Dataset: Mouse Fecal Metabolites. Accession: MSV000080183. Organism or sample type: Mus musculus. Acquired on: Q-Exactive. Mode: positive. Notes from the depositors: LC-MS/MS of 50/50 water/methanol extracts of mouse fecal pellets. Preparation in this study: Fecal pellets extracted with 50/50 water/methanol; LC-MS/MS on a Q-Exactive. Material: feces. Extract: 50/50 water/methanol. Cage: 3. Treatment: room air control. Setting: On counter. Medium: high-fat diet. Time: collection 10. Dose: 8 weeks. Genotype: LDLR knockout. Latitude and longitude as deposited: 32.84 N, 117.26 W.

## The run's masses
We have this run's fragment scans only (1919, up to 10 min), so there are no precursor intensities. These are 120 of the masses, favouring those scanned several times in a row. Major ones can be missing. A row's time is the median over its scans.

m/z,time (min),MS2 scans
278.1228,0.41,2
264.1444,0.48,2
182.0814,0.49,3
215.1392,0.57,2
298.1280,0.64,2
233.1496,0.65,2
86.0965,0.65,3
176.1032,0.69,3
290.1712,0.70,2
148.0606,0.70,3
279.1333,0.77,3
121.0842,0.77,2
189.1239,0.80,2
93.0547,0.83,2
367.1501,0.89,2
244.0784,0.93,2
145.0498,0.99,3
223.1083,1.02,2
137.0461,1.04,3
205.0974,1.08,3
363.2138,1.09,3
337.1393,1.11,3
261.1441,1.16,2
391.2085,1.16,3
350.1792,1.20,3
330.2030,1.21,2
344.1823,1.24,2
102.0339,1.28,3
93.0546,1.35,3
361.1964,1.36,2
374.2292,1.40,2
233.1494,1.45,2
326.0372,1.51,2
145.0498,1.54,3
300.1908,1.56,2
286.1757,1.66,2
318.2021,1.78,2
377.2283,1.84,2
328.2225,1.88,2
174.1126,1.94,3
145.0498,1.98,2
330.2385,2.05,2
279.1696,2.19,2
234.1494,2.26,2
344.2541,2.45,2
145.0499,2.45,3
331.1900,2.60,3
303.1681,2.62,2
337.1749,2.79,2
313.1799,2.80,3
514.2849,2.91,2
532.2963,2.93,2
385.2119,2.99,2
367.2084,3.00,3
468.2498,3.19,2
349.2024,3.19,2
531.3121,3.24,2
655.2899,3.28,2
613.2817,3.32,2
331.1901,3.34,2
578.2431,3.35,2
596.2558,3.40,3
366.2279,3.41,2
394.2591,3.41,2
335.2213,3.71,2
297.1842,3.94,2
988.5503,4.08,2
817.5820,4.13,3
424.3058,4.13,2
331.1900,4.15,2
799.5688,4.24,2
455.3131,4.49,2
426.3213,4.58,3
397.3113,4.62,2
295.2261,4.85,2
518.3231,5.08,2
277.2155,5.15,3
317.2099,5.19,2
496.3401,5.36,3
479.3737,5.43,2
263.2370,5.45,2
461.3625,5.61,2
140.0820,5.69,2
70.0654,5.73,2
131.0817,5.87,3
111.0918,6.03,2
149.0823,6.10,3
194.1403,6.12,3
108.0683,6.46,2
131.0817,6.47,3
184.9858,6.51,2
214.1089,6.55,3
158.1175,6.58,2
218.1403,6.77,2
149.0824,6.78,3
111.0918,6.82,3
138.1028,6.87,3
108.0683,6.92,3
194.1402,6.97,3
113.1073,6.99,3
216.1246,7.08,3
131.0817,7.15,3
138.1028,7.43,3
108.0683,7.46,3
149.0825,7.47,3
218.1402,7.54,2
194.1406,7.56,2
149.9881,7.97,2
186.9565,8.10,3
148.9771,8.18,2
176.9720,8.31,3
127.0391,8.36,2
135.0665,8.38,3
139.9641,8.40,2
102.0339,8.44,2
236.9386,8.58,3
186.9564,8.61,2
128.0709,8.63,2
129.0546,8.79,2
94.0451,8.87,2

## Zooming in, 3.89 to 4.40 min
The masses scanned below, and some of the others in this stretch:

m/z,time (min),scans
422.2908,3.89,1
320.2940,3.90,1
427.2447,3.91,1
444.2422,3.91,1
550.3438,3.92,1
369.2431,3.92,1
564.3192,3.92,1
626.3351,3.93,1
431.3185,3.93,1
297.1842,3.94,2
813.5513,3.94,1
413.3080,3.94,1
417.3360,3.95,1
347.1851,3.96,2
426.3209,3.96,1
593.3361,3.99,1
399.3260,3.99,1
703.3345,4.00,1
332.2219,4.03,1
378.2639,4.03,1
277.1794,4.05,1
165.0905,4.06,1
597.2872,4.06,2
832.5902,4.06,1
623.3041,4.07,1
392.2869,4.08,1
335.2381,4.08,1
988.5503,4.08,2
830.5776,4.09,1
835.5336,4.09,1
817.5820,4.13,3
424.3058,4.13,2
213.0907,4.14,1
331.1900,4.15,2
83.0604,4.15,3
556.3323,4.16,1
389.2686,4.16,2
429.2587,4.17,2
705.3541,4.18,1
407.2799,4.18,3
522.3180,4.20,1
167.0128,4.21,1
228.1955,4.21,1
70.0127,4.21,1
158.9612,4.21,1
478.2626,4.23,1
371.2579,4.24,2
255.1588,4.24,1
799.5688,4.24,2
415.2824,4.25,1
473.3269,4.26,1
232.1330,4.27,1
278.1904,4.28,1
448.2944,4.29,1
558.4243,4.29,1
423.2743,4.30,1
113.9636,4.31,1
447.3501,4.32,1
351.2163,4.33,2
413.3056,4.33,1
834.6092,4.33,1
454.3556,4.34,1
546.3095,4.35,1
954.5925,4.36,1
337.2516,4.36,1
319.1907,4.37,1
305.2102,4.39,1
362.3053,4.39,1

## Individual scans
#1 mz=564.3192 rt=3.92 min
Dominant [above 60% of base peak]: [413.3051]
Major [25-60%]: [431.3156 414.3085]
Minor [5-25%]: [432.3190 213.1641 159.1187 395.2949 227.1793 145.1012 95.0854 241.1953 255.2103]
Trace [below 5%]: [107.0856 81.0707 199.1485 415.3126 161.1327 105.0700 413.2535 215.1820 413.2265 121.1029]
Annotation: C27H50NO9S+; most likely C27H46O9S as [M+NH4]+. No structure assigned.

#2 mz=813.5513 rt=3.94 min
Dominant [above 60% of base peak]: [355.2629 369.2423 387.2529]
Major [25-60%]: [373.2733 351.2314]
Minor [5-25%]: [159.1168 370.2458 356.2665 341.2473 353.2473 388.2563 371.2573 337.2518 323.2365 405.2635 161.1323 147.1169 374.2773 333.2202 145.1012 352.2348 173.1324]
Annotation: Ion formula probably C48H77O10+. Estimated probability 0.79. Likely class: Steroids and steroid derivatives.
Peak assignments:
- 145.1012 = C11H13+
- 147.1169 = C11H15+
- 159.1168 = C12H15+
- 161.1323 = C12H17+
- 173.1324 = C13H17+
- 323.2365 = C23H31O+
- 333.2202 = C24H29O+
- 337.2518 = C24H33O+
- 341.2473 = C23H33O2+
- 351.2314 = C24H31O2+
- 353.2473 = C24H33O2+
- 355.2629 = C24H35O2+
- 369.2423 = C24H33O3+
- 371.2573 = C24H35O3+
- 373.2733 = C24H37O3+
- 387.2529 = C24H35O4+
- 405.2635 = C24H37O5+

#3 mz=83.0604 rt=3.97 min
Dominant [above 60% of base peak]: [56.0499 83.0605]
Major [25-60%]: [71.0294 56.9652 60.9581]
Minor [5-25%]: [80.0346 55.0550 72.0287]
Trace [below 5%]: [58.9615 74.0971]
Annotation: The ion is C4H7N2+. A better scan would help confirm this.

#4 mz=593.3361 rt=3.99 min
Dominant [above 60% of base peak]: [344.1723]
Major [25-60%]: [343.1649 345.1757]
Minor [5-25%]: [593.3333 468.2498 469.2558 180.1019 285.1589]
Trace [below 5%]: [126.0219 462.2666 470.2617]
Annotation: C33H45N4O6+; most likely C33H44N4O6 as [M+H]+. No structure assigned. Estimated probability 0.73. Likely class: Tetrapyrroles and derivatives.
Peak assignments:
- 180.1019 = C10H14NO2+
- 285.1589 = C17H21N2O2+
- 343.1649 = C19H23N2O4+
- 344.1723 = C19H24N2O4+•
- 468.2498 = C26H34N3O5+
- 469.2558 = C28H37O6+
- 593.3333 = C33H45N4O6+ (precursor)
Structure candidates for C33H44N4O6 [M+H]+, most likely first:
- CCC1=C(C)C(Cc2[nH]c(C=C3N=C(CC4NC(=O)C(C)C4CC)C(C)=C3CCC(=O)O)c(CCC(=O)O)c2C)NC1=O (in silico) (16%)
- none of these (84%)

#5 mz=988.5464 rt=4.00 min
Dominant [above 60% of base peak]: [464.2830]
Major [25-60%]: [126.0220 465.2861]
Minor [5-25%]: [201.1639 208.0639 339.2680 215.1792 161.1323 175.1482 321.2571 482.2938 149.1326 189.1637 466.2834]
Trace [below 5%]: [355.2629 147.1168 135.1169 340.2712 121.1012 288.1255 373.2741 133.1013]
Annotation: By mass alone: 161.1323 C12H17+, 149.1326 C11H17+.

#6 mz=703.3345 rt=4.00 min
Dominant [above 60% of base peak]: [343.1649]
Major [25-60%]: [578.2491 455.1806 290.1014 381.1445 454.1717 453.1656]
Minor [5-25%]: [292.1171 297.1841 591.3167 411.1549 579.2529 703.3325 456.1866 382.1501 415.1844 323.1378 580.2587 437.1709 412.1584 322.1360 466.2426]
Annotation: C38H47N4O9+; most likely C38H46N4O9 as [M+H]+. No structure assigned. Estimated probability 0.76.
Peak assignments:
- 290.1014 = C15H16NO5+
- 292.1171 = C15H18NO5+
- 297.1841 = C20H25O2+
- 323.1378 = C19H19N2O3+
- 343.1649 = C19H23N2O4+
- 381.1445 = C21H21N2O5+
- 411.1549 = C22H23N2O6+
- 437.1709 = C24H25N2O6+
- 453.1656 = C24H25N2O7+
- 466.2426 = C24H36NO8+
- 578.2491 = C31H36N3O8+
- 591.3167 = C33H43N4O6+
- 703.3325 = C38H47N4O9+ (precursor)

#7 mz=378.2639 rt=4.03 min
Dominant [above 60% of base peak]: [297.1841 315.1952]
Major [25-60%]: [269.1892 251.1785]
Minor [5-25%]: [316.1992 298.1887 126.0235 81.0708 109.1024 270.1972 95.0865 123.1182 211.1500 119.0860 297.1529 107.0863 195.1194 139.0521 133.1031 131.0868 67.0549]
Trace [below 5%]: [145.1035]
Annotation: C22H36NO4+; most likely C22H32O4 as [M+NH4]+. No structure assigned. Estimated probability 0.87. Likely class: Prenol lipids.
Peak assignments:
- 67.0549 = C5H7+
- 81.0708 = C6H9+
- 95.0865 = C7H11+
- 107.0863 = C8H11+
- 119.0860 = C9H11+
- 251.1785 = C19H23+
- 269.1892 = C19H25O+
- 270.1972 = C19H26O+•
- 297.1841 = C20H25O2+
- 315.1952 = C20H27O3+

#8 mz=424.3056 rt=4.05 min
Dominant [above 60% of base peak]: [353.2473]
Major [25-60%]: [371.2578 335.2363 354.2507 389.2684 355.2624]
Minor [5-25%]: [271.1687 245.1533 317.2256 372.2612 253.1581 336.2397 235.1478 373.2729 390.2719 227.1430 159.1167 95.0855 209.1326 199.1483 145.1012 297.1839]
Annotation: Likely 7-Ketodeoxycholic acid, CC(CCC(=O)O)C1CCC2C3C(=O)CC4CC(O)CCC4(C)C3CC(O)C12C or a close isomer (C24H38O5, [M+NH4]+). Estimated probability 0.82. Likely class: Steroids and steroid derivatives.
Peak assignments:
- 95.0855 = C7H11+
- 145.1012 = C11H13+
- 159.1167 = C12H15+
- 199.1483 = C15H19+
- 209.1326 = C16H17+
- 227.1430 = C16H19O+
- 335.2363 = C24H31O+
- 353.2473 = C24H33O2+
- 371.2578 = C24H35O3+
- 389.2684 = C24H37O4+
Structure candidates for C24H38O5 [M+NH4]+, most likely first:
- 7-Ketodeoxycholic acid, CC(CCC(=O)O)C1CCC2C3C(=O)CC4CC(O)CCC4(C)C3CC(O)C12C (45%)
- none of these (55%)

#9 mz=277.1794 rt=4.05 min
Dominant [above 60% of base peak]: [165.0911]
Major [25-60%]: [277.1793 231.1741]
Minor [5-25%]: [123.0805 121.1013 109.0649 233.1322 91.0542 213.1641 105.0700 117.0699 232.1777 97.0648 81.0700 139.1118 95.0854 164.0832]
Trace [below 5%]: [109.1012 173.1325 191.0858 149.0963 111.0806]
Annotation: Tentatively 13-Keto-8(14)-Podocarpen-18-oic acid, CC1(C(=O)O)CCCC2(C)C3CCC(=O)C=C3CCC12 (C17H24O3, [M+H]+). Estimated probability 0.60.
Peak assignments:
- 81.0700 = C6H9+
- 91.0542 = C7H7+
- 95.0854 = C7H11+
- 97.0648 = C6H9O+
- 105.0700 = C8H9+
- 109.0649 = C7H9O+
- 109.1012 = C8H13+
- 117.0699 = C9H9+
- 121.1013 = C9H13+
- 123.0805 = C8H11O+
- 139.1118 = C9H15O+
- 165.0911 = C10H13O2+
- 173.1325 = C13H17+
- 213.1641 = C16H21+
- 231.1741 = C16H23O+
- 277.1793 = C17H25O3+ (precursor)
Structure candidates for C17H24O3 [M+H]+, most likely first:
- 13-Keto-8(14)-Podocarpen-18-oic acid, CC1(C(=O)O)CCCC2(C)C3CCC(=O)C=C3CCC12 (60%)
- none of these (40%)

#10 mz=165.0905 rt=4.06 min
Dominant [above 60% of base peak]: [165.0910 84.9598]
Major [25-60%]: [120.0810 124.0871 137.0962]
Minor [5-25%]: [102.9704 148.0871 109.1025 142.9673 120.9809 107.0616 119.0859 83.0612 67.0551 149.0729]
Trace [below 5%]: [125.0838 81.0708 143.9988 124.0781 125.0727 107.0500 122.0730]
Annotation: Mass differences fit CO to 137.0962, CH2O2 to 119.0859. By mass alone: 120.0810 C8H10N+, 119.0859 C9H11+, 107.0500 C7H7O+, 81.0708 C6H9+, 67.0551 C5H7+. Possible markers: 120.0810 (phenylalanine immonium).

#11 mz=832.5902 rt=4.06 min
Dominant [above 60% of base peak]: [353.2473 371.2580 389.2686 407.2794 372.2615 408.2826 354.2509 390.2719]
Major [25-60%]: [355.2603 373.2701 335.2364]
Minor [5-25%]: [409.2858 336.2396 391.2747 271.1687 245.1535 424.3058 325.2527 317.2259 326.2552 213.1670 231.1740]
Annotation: No confident match or formula.

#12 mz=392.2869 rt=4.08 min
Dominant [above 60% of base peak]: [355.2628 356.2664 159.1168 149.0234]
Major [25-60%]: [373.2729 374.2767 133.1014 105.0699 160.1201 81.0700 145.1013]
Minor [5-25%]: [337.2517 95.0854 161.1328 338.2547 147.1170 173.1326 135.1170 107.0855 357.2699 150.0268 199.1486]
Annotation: C24H39O4+; most likely C24H38O4 as [M+H]+. No structure assigned. Estimated probability 0.76. Likely class: Steroids and steroid derivatives. The selected precursor is its M+1 isotope peak.

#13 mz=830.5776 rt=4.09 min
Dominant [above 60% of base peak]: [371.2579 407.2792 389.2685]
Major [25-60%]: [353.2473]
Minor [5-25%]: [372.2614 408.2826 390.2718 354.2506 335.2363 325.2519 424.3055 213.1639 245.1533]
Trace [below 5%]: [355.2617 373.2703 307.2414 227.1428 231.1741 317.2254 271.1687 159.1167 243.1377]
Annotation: Comes out with scan 8, and together they fit one molecule, C24H38O5, as [M+NH4]+ there and [2M+NH4]+ here. From this scan alone: Likely 3-Dehydrocholic acid, CC(CCC(=O)O)C1CCC2C3C(O)CC4CC(=O)CCC4(C)C3CC(O)C12C or a close isomer (C24H38O5, [2M+NH4]+). Estimated probability 0.77. Likely class: Steroids and steroid derivatives. Another ion of the same compound would help confirm this.
Peak assignments:
- 213.1639 = C16H21+
- 227.1428 = C16H19O+
- 231.1741 = C16H23O+
- 245.1533 = C16H21O2+
- 271.1687 = C18H23O2+
- 307.2414 = C23H31+
- 317.2254 = C24H29+
- 325.2519 = C23H33O+
- 335.2363 = C24H31O+
- 353.2473 = C24H33O2+
- 355.2617 = C24H35O2+
- 371.2579 = C24H35O3+
- 389.2685 = C24H37O4+
- 407.2792 = C24H39O5+
- 424.3055 = C24H42NO5+

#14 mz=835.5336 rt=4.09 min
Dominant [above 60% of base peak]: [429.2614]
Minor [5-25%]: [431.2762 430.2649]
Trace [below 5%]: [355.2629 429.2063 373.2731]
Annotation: Elutes with scan 8, and the two masses fit one molecule, C24H38O5, as [M+NH4]+ there and [2M+Na]+ here. So this ion is probably C48H76NaO10+.

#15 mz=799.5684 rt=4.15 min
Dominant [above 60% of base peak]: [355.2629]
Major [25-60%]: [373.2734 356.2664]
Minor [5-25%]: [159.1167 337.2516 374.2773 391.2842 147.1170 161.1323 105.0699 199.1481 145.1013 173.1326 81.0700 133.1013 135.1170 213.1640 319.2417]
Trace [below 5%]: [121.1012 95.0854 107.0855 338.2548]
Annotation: By mass alone: 173.1326 C13H17+, 161.1323 C12H17+, 159.1167 C12H15+, 147.1170 C11H15+, 145.1013 C11H13+, 135.1170 C10H15+, 133.1013 C10H13+, 105.0699 C8H9+, 81.0700 C6H9+.

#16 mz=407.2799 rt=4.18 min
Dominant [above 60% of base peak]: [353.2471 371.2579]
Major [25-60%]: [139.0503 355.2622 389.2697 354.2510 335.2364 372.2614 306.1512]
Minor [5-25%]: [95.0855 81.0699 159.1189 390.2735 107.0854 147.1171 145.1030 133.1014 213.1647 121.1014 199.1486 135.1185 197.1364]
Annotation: Comes out with scan 8, and the two masses fit one molecule, C24H38O5, as [M+NH4]+ there and [M+H]+ here. From this scan alone: Tentatively 3-alpha-7-beta-12-keto, CC(CCC(=O)O)C1CCC2C3C(O)CC4CC(O)CCC4(C)C3CC(=O)C12C or a related isomer (C24H38O5, [M+H]+).

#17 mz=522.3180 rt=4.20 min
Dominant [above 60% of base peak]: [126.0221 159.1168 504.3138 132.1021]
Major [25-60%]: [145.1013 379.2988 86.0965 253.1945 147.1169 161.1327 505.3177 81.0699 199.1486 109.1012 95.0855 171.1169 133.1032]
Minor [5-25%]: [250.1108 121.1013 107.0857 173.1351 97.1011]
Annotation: By mass alone: 171.1169 C13H15+, 161.1327 C12H17+, 159.1168 C12H15+, 147.1169 C11H15+, 145.1013 C11H13+, 121.1013 C9H13+, 109.1012 C8H13+, 107.0857 C8H11+, 97.1011 C7H13+, 95.0855 C7H11+, 86.0965 C5H12N+, 81.0699 C6H9+. Possible markers: 86.0965 (leucine or isoleucine immonium).

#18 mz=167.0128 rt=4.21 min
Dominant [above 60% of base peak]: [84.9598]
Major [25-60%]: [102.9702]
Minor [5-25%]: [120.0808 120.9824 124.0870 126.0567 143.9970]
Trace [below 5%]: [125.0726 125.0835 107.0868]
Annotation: Probably not a sample metabolite as such: calcium adduct ion, CaC5H7N2O2+. A better scan would help confirm this. Estimated probability 0.87.

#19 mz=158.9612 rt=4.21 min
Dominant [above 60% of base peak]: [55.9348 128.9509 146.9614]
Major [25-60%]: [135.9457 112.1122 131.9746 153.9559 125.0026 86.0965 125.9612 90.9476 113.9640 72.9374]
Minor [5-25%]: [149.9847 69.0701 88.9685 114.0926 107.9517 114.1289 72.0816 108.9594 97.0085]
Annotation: Likely inorganic or metal-containing ion. Estimated probability 0.80.

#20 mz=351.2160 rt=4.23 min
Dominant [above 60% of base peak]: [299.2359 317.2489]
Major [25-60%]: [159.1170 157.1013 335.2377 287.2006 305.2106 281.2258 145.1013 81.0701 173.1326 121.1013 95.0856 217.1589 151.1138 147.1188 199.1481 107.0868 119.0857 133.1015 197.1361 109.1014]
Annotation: C20H31O5+; most likely C20H30O5 as [M+H]+. No structure assigned. Estimated probability 0.90.
Peak assignments:
- 81.0701 = C6H9+
- 95.0856 = C7H11+
- 109.1014 = C8H13+
- 119.0857 = C9H11+
- 121.1013 = C9H13+
- 133.1015 = C10H13+
- 145.1013 = C11H13+
- 157.1013 = C12H13+
- 159.1170 = C12H15+
- 173.1326 = C13H17+
- 199.1481 = C15H19+
- 217.1589 = C15H21O+
- 287.2006 = C19H27O2+
- 305.2106 = C19H29O3+

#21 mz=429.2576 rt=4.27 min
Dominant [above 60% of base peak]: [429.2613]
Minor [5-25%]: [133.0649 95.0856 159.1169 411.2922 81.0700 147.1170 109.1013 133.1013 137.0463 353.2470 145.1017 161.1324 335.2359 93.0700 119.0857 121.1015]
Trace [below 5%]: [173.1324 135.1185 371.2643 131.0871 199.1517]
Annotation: This mass peaks at the same time as that of scan 8, and the two masses fit one molecule, C24H38O5, as [M+NH4]+ there and [M+Na]+ here. Without that clue: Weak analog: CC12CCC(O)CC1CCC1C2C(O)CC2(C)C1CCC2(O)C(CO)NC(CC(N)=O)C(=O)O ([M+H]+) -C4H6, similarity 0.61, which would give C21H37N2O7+. Ranked ion formulas (unconfirmed): C25H37N2O2S+ 0.10. By mass alone: 173.1324 C13H17+, 161.1324 C12H17+, 159.1169 C12H15+, 147.1170 C11H15+, 145.1017 C11H13+, 133.1013 C10H13+, 121.1015 C9H13+, 119.0857 C9H11+, 109.1013 C8H13+, 95.0856 C7H11+, 93.0700 C7H9+, 81.0700 C6H9+.

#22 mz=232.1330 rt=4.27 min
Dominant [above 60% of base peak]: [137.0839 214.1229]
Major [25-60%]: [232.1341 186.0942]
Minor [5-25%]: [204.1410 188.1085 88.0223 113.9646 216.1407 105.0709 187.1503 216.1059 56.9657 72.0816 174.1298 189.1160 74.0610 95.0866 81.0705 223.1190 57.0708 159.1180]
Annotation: C14H18NO2+; most likely C14H17NO2 as [M+H]+. No structure assigned. Estimated probability 0.80.
Peak assignments:
- 57.0708 = C4H9+
- 72.0816 = C4H10N+
- 74.0610 = C3H8NO+
- 81.0705 = C6H9+
- 95.0866 = C7H11+
- 105.0709 = C8H9+
- 137.0839 = C8H11NO+•
- 214.1229 = C14H16NO+
- 232.1341 = C14H18NO2+ (precursor)

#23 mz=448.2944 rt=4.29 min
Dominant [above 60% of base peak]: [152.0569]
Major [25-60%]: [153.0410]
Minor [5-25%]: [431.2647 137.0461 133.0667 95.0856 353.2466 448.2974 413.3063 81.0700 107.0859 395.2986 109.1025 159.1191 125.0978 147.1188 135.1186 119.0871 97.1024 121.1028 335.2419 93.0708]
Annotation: By mass alone: 107.0859 C8H11+, 95.0856 C7H11+, 93.0708 C7H9+, 81.0700 C6H9+.

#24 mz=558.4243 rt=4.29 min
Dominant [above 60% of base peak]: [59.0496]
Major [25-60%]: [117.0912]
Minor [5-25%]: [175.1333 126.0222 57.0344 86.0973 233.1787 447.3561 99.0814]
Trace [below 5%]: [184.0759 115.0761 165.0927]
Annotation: Likely PPG (9), CC(O)COC(C)COC(C)COC(C)COC(C)COC(C)COC(C)COC(C)COC(C)CO (C27H56O10, [M+NH4]+). Estimated probability 0.90. Likely class: Organooxygen compounds.
Peak assignments:
- 57.0344 = C3H5O+
- 59.0496 = C3H7O+
- 99.0814 = C6H11O+
- 115.0761 = C6H11O2+
- 117.0912 = C6H13O2+
- 175.1333 = C9H19O3+
- 184.0759 = C12H10NO+
Structure candidates for C27H56O10 [M+NH4]+, most likely first:
- PPG (9), CC(O)COC(C)COC(C)COC(C)COC(C)COC(C)COC(C)COC(C)COC(C)CO (90%)
- none of these (10%)

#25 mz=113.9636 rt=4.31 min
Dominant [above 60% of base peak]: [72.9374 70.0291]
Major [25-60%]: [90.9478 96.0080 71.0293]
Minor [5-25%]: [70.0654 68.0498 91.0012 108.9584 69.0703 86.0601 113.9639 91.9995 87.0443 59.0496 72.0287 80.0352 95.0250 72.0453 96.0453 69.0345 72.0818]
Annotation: Probably not a sample metabolite as such: iron adduct ion, FeC2H4NO+. Estimated probability 0.97.

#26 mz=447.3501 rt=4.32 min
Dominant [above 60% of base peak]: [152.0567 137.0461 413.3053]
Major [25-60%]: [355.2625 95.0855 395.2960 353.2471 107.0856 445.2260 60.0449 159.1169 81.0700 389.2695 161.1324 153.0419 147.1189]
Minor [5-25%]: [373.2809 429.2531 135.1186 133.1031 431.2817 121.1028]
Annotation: Ion formula probably C28H47O4+. A better scan would help confirm this. Much of the strong signal is not assigned to this ion.

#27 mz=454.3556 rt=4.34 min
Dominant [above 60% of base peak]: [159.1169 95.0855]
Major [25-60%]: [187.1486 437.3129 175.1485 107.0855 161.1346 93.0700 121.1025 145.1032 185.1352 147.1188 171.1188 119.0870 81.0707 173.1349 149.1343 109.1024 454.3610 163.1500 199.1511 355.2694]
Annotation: Ion formula probably C26H48NO5+. A better scan would help confirm this.

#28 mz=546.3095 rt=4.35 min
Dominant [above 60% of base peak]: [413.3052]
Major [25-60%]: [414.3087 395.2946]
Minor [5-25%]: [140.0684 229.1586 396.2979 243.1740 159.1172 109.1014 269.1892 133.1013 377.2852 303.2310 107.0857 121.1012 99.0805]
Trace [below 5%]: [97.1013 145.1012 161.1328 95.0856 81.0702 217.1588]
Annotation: Ion formula probably C27H48NO8S+.

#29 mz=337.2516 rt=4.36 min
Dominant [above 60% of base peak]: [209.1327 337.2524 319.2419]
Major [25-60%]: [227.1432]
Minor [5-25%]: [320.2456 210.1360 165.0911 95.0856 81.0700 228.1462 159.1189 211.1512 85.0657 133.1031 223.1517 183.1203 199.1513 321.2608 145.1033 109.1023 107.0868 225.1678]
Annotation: Ion formula probably C24H33O+. A better scan would help confirm this. Estimated probability 0.90.
Peak assignments:
- 81.0700 = C6H9+
- 85.0657 = C5H9O+
- 95.0856 = C7H11+
- 109.1023 = C8H13+
- 209.1327 = C16H17+
- 227.1432 = C16H19O+
- 319.2419 = C24H31+
- 337.2524 = C24H33O+ (precursor)

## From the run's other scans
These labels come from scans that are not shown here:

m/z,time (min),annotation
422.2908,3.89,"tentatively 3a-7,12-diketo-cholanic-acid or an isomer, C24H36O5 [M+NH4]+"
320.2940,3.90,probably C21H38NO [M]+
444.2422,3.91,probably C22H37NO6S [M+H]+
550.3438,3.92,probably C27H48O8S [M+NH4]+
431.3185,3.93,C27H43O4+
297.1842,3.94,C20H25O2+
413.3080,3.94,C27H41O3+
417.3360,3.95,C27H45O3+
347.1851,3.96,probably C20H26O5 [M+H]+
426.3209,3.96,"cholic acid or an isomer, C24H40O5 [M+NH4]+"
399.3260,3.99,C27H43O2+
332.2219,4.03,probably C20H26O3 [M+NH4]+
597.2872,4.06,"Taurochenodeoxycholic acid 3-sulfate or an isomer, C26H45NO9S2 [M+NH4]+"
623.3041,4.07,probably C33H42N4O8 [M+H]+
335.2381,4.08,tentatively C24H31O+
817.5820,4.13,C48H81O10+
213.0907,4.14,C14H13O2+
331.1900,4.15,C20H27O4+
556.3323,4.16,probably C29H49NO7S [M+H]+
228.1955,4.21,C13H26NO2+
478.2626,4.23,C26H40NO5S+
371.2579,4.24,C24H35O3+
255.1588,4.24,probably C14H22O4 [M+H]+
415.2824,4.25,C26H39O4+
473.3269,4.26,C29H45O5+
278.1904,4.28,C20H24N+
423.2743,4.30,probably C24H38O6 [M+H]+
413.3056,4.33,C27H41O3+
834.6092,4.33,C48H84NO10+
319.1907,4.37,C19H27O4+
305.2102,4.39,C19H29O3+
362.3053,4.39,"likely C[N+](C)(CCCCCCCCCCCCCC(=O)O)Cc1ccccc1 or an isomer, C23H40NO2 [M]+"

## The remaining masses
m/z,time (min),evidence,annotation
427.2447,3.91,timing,"probably [M+Na]+ of the molecule that gives 422.2908 (tentatively 3a-7,12-diketo-cholanic-acid or an isomer)"
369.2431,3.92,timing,"probably [M+H-2H2O]+ of the molecule that gives 422.2908 (tentatively 3a-7,12-diketo-cholanic-acid or an isomer)"
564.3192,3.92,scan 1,probably C27H46O9S [M+NH4]+
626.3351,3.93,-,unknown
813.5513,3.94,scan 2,tentatively C48H77O10+
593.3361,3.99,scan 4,probably C33H44N4O6 [M+H]+
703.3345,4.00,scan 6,probably C38H46N4O9 [M+H]+
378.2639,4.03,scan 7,probably C22H32O4 [M+NH4]+
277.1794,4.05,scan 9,"tentatively 13-Keto-8(14)-Podocarpen-18-oic acid, C17H24O3 [M+H]+"
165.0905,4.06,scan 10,unknown
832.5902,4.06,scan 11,unknown
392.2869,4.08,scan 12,perhaps an isotope peak of C24H39O4+
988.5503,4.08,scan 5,unknown
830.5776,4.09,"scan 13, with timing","likely 3-Dehydrocholic acid or an isomer, C24H38O5 [2M+NH4]+, though it may just be [2M+NH4]+ of the molecule that gives 424.3058 (likely 7-Ketodeoxycholic acid or an isomer)"
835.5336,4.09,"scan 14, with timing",probably [2M+Na]+ of the molecule that gives 424.3058 (likely 7-Ketodeoxycholic acid or an isomer)
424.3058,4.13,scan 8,"likely 7-Ketodeoxycholic acid or an isomer, C24H38O5 [M+NH4]+"
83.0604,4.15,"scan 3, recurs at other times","probably C4H7N2+ (perhaps background, or a peak's tail)"
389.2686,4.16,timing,probably [M+H-H2O]+ of the molecule that gives 424.3058 (likely 7-Ketodeoxycholic acid or an isomer)
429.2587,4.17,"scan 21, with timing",probably [M+Na]+ of the molecule that gives 424.3058 (likely 7-Ketodeoxycholic acid or an isomer)
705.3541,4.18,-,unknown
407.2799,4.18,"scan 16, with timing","tentatively 3-alpha-7-beta-12-keto or an isomer, C24H38O5 [M+H]+, though it may just be [M+H]+ of the molecule that gives 424.3058 (likely 7-Ketodeoxycholic acid or an isomer)"
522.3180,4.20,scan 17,unknown
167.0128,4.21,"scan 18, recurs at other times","probably a calcium adduct ion (perhaps background, or a peak's tail)"
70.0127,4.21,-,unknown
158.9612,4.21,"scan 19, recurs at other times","probably an inorganic or metal-containing ion (perhaps background, or a peak's tail)"
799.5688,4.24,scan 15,unknown
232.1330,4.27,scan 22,probably C14H17NO2 [M+H]+
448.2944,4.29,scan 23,unknown
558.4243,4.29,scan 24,"likely PPG (9), C27H56O10 [M+NH4]+, usually a lab contaminant"
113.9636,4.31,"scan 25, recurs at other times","probably an iron adduct ion (perhaps background, or a peak's tail)"
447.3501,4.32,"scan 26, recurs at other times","tentatively C28H47O4+ (the spectrum may be mixed) (perhaps background, or a peak's tail)"
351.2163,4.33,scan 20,probably C20H30O5 [M+H]+
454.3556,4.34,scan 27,tentatively C26H48NO5+
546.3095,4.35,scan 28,tentatively C27H48NO8S+
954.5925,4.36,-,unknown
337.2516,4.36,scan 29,tentatively C24H33O+

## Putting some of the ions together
- At 3.89 min, 3 masses probably come from one molecule, tentatively 3a-7,12-diketo-cholanic-acid or an isomer (C24H36O5): 422.2908 [M+NH4]+, 427.2447 [M+Na]+ and 369.2431 [M+H-2H2O]+.
- At 4.13 min, 4 masses probably come from one molecule, likely 7-Ketodeoxycholic acid or an isomer (C24H38O5): 424.3058 [M+NH4]+, 429.2587 [M+Na]+, 389.2686 [M+H-H2O]+ and 835.5336 [2M+Na]+.